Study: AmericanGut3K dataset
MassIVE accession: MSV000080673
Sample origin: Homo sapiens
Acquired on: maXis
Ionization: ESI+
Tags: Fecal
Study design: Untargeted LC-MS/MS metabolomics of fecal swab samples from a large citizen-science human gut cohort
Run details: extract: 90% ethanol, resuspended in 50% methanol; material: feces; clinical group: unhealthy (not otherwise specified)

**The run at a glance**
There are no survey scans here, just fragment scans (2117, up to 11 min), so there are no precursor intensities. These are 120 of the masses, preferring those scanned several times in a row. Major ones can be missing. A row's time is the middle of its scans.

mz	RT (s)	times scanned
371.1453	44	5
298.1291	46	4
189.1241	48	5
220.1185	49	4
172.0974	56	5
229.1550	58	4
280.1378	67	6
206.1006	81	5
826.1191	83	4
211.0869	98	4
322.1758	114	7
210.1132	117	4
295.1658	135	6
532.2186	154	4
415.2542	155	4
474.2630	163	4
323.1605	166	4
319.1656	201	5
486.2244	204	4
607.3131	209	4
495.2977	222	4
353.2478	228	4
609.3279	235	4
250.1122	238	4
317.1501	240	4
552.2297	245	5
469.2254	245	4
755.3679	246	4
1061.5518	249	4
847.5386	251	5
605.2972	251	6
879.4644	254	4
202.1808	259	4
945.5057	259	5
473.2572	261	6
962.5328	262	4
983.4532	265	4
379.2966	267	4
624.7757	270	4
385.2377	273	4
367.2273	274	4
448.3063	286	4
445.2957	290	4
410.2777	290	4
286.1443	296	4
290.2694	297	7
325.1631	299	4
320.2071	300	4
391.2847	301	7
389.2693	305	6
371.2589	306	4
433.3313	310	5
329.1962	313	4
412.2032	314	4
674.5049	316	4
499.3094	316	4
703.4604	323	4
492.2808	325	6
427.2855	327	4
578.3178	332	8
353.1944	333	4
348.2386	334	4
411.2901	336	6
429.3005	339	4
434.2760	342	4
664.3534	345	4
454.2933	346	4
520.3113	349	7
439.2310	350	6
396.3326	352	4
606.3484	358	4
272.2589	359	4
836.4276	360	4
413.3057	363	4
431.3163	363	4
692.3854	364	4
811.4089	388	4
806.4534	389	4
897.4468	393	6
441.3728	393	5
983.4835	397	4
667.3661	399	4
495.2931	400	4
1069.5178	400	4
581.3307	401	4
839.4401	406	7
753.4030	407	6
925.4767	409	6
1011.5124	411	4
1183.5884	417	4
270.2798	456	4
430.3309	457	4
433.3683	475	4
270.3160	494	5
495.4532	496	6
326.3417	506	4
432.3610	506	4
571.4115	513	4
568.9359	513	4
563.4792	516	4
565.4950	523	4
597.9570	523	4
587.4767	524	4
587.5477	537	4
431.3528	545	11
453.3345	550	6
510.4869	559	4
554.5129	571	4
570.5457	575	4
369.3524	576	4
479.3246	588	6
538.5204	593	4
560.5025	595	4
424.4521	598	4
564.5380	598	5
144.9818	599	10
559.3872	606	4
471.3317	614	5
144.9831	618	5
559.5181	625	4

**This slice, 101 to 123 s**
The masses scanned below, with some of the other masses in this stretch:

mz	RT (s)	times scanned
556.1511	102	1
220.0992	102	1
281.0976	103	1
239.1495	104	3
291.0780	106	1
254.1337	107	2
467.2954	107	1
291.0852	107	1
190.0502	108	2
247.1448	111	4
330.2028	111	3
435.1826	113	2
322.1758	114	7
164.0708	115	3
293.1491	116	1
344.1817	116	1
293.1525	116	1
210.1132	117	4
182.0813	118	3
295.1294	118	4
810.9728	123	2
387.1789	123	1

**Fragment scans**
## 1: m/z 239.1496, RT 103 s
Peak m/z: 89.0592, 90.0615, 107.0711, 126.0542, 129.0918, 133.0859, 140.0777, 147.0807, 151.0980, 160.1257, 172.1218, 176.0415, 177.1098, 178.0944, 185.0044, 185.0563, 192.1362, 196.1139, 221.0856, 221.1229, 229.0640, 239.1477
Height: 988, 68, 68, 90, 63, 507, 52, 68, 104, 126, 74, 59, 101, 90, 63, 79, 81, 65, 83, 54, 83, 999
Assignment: Likely formula C10H22O6 ([M+H]+, ion C10H23O6+).
Ranked candidates for C10H22O6 [M+H]+: 0.43 pentaethylene glycol, OCCOCCOCCOCCOCCO; 0.57 none of these
Assigned peaks: 89.0592 C4H9O2+ loss of C6H14O4; 239.1477 precursor

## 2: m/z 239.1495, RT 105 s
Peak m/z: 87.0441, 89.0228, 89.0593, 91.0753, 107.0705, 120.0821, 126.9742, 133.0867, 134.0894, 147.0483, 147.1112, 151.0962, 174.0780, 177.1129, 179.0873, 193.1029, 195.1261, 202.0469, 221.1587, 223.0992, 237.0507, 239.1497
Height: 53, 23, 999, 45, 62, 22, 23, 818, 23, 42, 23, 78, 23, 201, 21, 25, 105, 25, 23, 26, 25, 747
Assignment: [M+H]+ of C10H22O6, probably pentaethylene glycol, OCCOCCOCCOCCOCCO. Likely class: Organooxygen compounds.
Ranked candidates for C10H22O6 [M+H]+: 0.73 pentaethylene glycol, OCCOCCOCCOCCOCCO; 0.27 none of these
Assigned peaks: 87.0441 C4H7O2+; 89.0593 C4H9O2+ from *CCOCCO; 91.0753 C4H11O2+ from *CCOCCO; 107.0705 C4H11O3+ from *OCCOCCO; 151.0962 C6H15O4+ from *OCCOCCOCCO; 177.1129 C8H17O4+ from *CCOCCOCCOCCO; 239.1497 precursor

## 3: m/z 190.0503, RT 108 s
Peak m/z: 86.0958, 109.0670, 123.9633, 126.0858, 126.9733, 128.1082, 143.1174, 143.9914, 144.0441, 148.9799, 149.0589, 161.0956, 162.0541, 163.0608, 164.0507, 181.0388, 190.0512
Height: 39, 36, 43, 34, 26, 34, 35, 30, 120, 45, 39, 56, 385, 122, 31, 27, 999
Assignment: Losses from the precursor: CO to 162.0541, CH2O2 to 144.0441. No formula scored well. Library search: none.

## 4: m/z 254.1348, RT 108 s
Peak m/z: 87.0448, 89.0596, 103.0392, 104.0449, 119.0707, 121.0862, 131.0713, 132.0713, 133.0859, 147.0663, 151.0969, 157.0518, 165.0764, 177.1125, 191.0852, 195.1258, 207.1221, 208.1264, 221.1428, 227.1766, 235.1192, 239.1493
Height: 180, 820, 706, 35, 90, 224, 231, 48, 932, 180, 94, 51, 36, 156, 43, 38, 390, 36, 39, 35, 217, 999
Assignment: Low-mass fragments fit 121.0862 C5H13O3+, 119.0707 C5H11O3+, 103.0392 C4H7O3+, 89.0596 C4H9O2+, 87.0448 C4H7O2+. No formula scored well. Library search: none.

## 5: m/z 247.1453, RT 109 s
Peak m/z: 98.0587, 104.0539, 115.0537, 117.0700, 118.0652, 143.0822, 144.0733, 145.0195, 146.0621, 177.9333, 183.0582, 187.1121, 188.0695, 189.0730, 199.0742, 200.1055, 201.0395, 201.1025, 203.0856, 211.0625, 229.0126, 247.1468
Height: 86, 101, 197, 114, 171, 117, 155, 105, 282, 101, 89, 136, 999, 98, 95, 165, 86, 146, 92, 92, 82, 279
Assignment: Tentatively Hypaphorine, C[N+](C)(C)C(Cc1c[nH]c2ccccc12)C(=O)O (C14H19N2O2, [M]+).
Ranked candidates for C14H19N2O2 [M]+: 0.58 Hypaphorine, C[N+](C)(C)C(Cc1c[nH]c2ccccc12)C(=O)O; 0.42 none of these
Assigned peaks: 115.0537 C9H7+ loss of C5H12N2O2; 117.0700 C9H9+ loss of C5H10N2O2; 118.0652 C8H8N+ loss of C6H11NO2; 143.0822 C6H11N2O2+ loss of C8H8; 187.1121 C13H15O+ loss of CH4N2O; 188.0695 C11H10NO2+ loss of C3H9N; 200.1055 C13H14NO+ loss of CH5NO; 201.1025 C12H13N2O+ loss of C2H6O

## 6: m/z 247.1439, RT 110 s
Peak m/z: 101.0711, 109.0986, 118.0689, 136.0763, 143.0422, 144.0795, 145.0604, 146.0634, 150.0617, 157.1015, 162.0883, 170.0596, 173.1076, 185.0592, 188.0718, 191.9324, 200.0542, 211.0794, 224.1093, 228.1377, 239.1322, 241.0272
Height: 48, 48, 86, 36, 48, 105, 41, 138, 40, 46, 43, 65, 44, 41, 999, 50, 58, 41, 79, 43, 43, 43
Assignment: The ion is C14H19N2O2+.

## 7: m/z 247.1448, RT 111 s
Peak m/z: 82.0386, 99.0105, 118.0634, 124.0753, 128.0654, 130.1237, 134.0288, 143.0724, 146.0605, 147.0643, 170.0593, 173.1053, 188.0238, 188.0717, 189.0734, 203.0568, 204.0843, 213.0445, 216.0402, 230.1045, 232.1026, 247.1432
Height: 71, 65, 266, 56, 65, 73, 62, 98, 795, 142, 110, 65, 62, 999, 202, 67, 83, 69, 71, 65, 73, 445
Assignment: The ion is C14H19N2O2+. A better scan would help confirm this.

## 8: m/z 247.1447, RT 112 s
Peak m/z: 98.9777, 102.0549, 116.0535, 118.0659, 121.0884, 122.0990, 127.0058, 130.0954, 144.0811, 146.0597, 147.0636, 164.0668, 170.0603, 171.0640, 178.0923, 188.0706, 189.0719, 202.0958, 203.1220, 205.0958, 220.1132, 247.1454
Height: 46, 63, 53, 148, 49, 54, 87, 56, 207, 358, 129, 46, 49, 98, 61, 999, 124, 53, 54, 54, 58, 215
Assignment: The ion is C14H19N2O2+. Likely class: Carboxylic acids and derivatives.
Assigned peaks: 102.0549 C4H8NO2+ loss of C10H11N; 118.0659 C8H8N+ loss of C6H11NO2; 144.0811 C10H10N+ loss of C4H9NO2; 146.0597 C9H8NO+ loss of C5H11NO; 170.0603 C11H8NO+; 188.0706 C11H10NO2+ loss of C3H9N; 205.0958 C11H13N2O2+ loss of C3H6; 247.1454 precursor

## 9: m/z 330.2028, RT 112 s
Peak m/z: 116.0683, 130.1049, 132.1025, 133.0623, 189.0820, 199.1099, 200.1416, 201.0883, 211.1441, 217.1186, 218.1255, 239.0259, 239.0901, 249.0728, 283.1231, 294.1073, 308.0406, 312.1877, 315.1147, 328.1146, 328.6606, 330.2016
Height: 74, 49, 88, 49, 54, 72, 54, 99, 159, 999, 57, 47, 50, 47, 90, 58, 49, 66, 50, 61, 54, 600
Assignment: Ion formula probably C15H28N3O5+.
Ranked candidates for C15H27N3O5 [M+H]+: 0.38 Ile-Pro-Thr, CCC(C)C(N)C(=O)N1CCCC1C(=O)NC(C(=O)O)C(C)O; 0.07 Leu-Pro-Thr, CC(C)CC(N)C(=O)N1CCCC1C(=O)NC(C(=O)O)C(C)O; 0.55 none of these
Assigned peaks: 132.1025 C6H14NO2+ loss of C9H14N2O3; 211.1441 C11H19N2O2+ loss of C4H9NO3; 217.1186 C9H17N2O4+ loss of C6H11NO; 330.2016 precursor

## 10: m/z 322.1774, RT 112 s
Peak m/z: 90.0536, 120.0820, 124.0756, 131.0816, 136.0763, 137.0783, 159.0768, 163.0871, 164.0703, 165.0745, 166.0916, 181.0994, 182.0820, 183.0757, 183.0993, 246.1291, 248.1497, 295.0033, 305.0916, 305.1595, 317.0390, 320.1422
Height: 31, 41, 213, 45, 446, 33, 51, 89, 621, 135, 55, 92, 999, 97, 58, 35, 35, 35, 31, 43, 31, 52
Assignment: Ion formula probably C16H24N3O4+.
Assigned peaks: 124.0756 C7H10NO+ loss of C9H14N2O3; 131.0816 C5H11N2O2+ loss of C11H13NO2; 136.0763 C8H10NO+ loss of C8H14N2O3; 159.0768 C6H11N2O3+ loss of C10H13NO; 163.0871 C9H11N2O+ loss of C7H13NO3; 164.0703 C9H10NO2+ loss of C7H14N2O2; 182.0820 C9H12NO3+ loss of C7H12N2O; 183.0757 C8H11N2O3+ loss of C8H13NO

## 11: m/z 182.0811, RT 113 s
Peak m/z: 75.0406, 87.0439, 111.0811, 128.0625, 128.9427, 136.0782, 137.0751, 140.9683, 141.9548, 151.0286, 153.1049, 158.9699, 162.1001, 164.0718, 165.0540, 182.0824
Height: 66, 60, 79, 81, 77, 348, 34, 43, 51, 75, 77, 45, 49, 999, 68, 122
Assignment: The ion is C9H12NO3+. A better scan would help confirm this.

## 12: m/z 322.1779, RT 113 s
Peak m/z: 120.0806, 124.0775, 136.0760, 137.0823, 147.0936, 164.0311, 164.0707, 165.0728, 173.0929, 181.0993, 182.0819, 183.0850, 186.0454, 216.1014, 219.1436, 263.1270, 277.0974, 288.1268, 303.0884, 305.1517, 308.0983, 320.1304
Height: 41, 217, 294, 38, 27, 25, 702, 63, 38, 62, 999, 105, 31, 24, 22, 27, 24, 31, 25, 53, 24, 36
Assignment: Ion formula probably C16H24N3O4+. This spectrum alone may not be enough to confirm it.
Assigned peaks: 120.0806 C8H10N+; 136.0760 C8H10NO+ loss of C8H14N2O3; 164.0707 C9H10NO2+ loss of C7H14N2O2; 182.0819 C9H12NO3+ loss of C7H12N2O

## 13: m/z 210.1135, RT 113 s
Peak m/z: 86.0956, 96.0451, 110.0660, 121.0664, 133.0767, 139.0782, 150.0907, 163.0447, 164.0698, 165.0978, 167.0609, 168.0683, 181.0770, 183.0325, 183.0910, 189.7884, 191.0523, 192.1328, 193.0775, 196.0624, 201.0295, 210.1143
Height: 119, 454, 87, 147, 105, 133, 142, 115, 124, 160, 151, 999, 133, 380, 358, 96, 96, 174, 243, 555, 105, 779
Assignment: Low-mass fragments fit 96.0451 C5H6NO+, 86.0956 C5H12N+. No formula scored well. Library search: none.

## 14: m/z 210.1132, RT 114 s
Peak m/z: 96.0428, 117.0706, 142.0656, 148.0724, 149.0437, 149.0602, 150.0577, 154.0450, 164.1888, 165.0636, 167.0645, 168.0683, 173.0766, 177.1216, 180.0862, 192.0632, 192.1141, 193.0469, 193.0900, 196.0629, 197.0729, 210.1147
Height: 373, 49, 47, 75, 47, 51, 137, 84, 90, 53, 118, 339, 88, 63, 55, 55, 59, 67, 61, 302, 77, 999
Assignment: Low-mass fragments fit 117.0706 C9H9+. No formula scored well. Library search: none.

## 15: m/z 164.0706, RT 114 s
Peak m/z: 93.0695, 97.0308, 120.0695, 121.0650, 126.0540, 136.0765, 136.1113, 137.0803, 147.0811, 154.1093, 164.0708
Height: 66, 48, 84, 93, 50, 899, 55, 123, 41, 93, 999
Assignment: The ion is C9H10NO2+. A better scan would help confirm this.

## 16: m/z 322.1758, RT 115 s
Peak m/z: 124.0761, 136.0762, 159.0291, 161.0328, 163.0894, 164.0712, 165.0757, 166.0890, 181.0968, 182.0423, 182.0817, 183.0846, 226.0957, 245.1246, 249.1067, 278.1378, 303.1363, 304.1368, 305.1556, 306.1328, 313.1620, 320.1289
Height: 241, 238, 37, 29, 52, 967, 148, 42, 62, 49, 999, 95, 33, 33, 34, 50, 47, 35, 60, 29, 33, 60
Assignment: Ion formula probably C16H24N3O4+.
Assigned peaks: 124.0761 C7H10NO+ loss of C9H14N2O3; 136.0762 C8H10NO+ loss of C8H14N2O3; 164.0712 C9H10NO2+ loss of C7H14N2O2; 181.0968 C9H13N2O2+ loss of C7H11NO2; 182.0817 C9H12NO3+ loss of C7H12N2O; 278.1378 C15H20NO4+ loss of CH4N2

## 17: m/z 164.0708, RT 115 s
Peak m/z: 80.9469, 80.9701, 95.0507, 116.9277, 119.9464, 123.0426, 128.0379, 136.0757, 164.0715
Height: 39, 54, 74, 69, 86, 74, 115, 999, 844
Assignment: Likely formula C9H9NO2 ([M+H]+, ion C9H10NO2+).
Ranked candidates for C9H9NO2 [M+H]+: 0.20 (5-prop-1-en-2-yl-2-pyridinyl) formate, C=C(C)c1ccc(OC=O)nc1; 0.09 7-methyl-4H-1,2-benzoxazin-3-one, Cc1ccc2c(c1)ONC(=O)C2; 0.08 6-methyl-4H-1,2-benzoxazin-3-one, Cc1ccc2c(c1)CC(=O)NO2; 0.63 none of these
Assigned peaks: 136.0757 C8H10NO+ loss of CO; 164.0715 precursor

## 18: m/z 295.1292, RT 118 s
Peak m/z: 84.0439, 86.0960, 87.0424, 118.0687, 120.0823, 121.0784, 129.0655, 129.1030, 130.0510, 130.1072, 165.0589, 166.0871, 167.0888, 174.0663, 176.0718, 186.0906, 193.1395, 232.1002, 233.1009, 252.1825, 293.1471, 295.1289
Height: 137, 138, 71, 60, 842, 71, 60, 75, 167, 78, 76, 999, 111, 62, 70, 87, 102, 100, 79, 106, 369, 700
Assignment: The ion is C14H19N2O5+. A better scan would help confirm this.

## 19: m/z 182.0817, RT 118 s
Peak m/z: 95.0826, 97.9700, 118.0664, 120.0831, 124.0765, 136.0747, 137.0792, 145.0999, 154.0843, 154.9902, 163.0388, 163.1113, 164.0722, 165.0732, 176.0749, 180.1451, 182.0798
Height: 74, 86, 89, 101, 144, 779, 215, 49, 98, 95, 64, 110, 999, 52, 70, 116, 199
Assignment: The ion is C9H12NO3+. A better scan would help confirm this.

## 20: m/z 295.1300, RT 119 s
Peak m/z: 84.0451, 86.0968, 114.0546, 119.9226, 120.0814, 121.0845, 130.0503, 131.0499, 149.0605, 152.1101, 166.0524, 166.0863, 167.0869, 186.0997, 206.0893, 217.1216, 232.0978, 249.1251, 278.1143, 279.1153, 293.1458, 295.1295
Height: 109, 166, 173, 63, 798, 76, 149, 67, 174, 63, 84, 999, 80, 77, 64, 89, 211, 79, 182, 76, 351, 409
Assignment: [M+H]+ of C14H18N2O5, probably Glutamylphenylalanine, NC(CCC(=O)NC(Cc1ccccc1)C(=O)O)C(=O)O. Likely class: Carboxylic acids and derivatives.
Ranked candidates for C14H18N2O5 [M+H]+: 0.78 Glutamylphenylalanine, NC(CCC(=O)NC(Cc1ccccc1)C(=O)O)C(=O)O; 0.22 none of these
Assigned peaks: 84.0451 C4H6NO+; 86.0968 C5H12N+; 114.0546 C5H8NO2+ loss of C9H11NO3; 120.0814 C8H10N+ phenylalanine immonium; 130.0503 C5H8NO3+ from *C(=O)CCC(N)C(=O)O; 166.0863 C9H12NO2+ from *NC(Cc1ccccc1)C(=O)O; 232.0978 C13H14NO3+ loss of CH5NO2; 295.1295 precursor

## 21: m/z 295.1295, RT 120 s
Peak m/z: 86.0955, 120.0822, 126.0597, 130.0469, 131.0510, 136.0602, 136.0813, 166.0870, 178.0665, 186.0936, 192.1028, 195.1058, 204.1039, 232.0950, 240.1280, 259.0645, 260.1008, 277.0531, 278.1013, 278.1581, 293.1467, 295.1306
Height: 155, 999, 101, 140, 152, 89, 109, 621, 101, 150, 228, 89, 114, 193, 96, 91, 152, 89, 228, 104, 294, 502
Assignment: Losses from the precursor: NH3 to 278.1013, C5H7NO3 to 166.0870. Low-mass fragments fit 86.0955 C5H12N+. No formula scored well. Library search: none.

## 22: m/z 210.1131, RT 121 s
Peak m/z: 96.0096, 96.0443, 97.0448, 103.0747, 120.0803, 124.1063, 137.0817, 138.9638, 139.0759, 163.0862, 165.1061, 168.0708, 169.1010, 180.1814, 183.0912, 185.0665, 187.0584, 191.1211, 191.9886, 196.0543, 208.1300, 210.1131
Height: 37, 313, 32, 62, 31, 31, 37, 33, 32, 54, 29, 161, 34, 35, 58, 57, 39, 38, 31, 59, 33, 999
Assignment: Likely formula C11H15NO3 ([M+H]+, ion C11H16NO3+).

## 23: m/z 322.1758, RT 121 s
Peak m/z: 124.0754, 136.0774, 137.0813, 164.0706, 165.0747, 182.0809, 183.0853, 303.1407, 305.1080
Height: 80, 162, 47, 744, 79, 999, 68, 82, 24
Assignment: Ion formula probably C16H24N3O4+.
Assigned peaks: 124.0754 C7H10NO+ loss of C9H14N2O3; 164.0706 C9H10NO2+ loss of C7H14N2O2; 182.0809 C9H12NO3+ loss of C7H12N2O

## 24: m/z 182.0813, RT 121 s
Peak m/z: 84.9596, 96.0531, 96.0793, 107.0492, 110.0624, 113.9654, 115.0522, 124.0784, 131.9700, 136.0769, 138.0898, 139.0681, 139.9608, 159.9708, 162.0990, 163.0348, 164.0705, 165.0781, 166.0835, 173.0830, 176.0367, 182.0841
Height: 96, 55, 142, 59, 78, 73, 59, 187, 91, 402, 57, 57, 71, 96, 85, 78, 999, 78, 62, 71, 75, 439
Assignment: Likely formula C9H11NO3 ([M+H]+, ion C9H12NO3+).
Assigned peaks: 107.0492 C7H7O+ loss of C2H5NO2; 164.0705 C9H10NO2+ loss of H2O

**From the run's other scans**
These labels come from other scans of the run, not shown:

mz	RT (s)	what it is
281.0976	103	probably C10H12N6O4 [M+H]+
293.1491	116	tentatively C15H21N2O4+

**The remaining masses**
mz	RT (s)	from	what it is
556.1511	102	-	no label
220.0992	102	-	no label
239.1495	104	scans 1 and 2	likely pentaethylene glycol, C10H22O6 [M+H]+, usually a lab contaminant
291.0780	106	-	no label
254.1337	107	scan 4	no label
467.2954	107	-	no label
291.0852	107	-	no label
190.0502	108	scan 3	no label
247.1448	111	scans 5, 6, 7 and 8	tentatively Hypaphorine, C14H19N2O2 [M]+
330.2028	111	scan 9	tentatively C15H28N3O5+
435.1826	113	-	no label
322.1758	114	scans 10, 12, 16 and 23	tentatively C16H24N3O4+
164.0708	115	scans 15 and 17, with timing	probably [M+H-H2O]+ of the molecule that gives 182.0813 (C9H11NO3)
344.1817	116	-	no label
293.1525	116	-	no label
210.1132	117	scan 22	probably C11H15NO3 [M+H]+
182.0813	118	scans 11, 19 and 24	probably C9H11NO3 [M+H]+
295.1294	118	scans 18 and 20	likely Glutamylphenylalanine, C14H18N2O5 [M+H]+
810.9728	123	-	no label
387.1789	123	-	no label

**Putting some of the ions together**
- At 118 s, 2 masses probably come from one molecule, C9H11NO3: 182.0813 [M+H]+ and 164.0708 [M+H-H2O]+.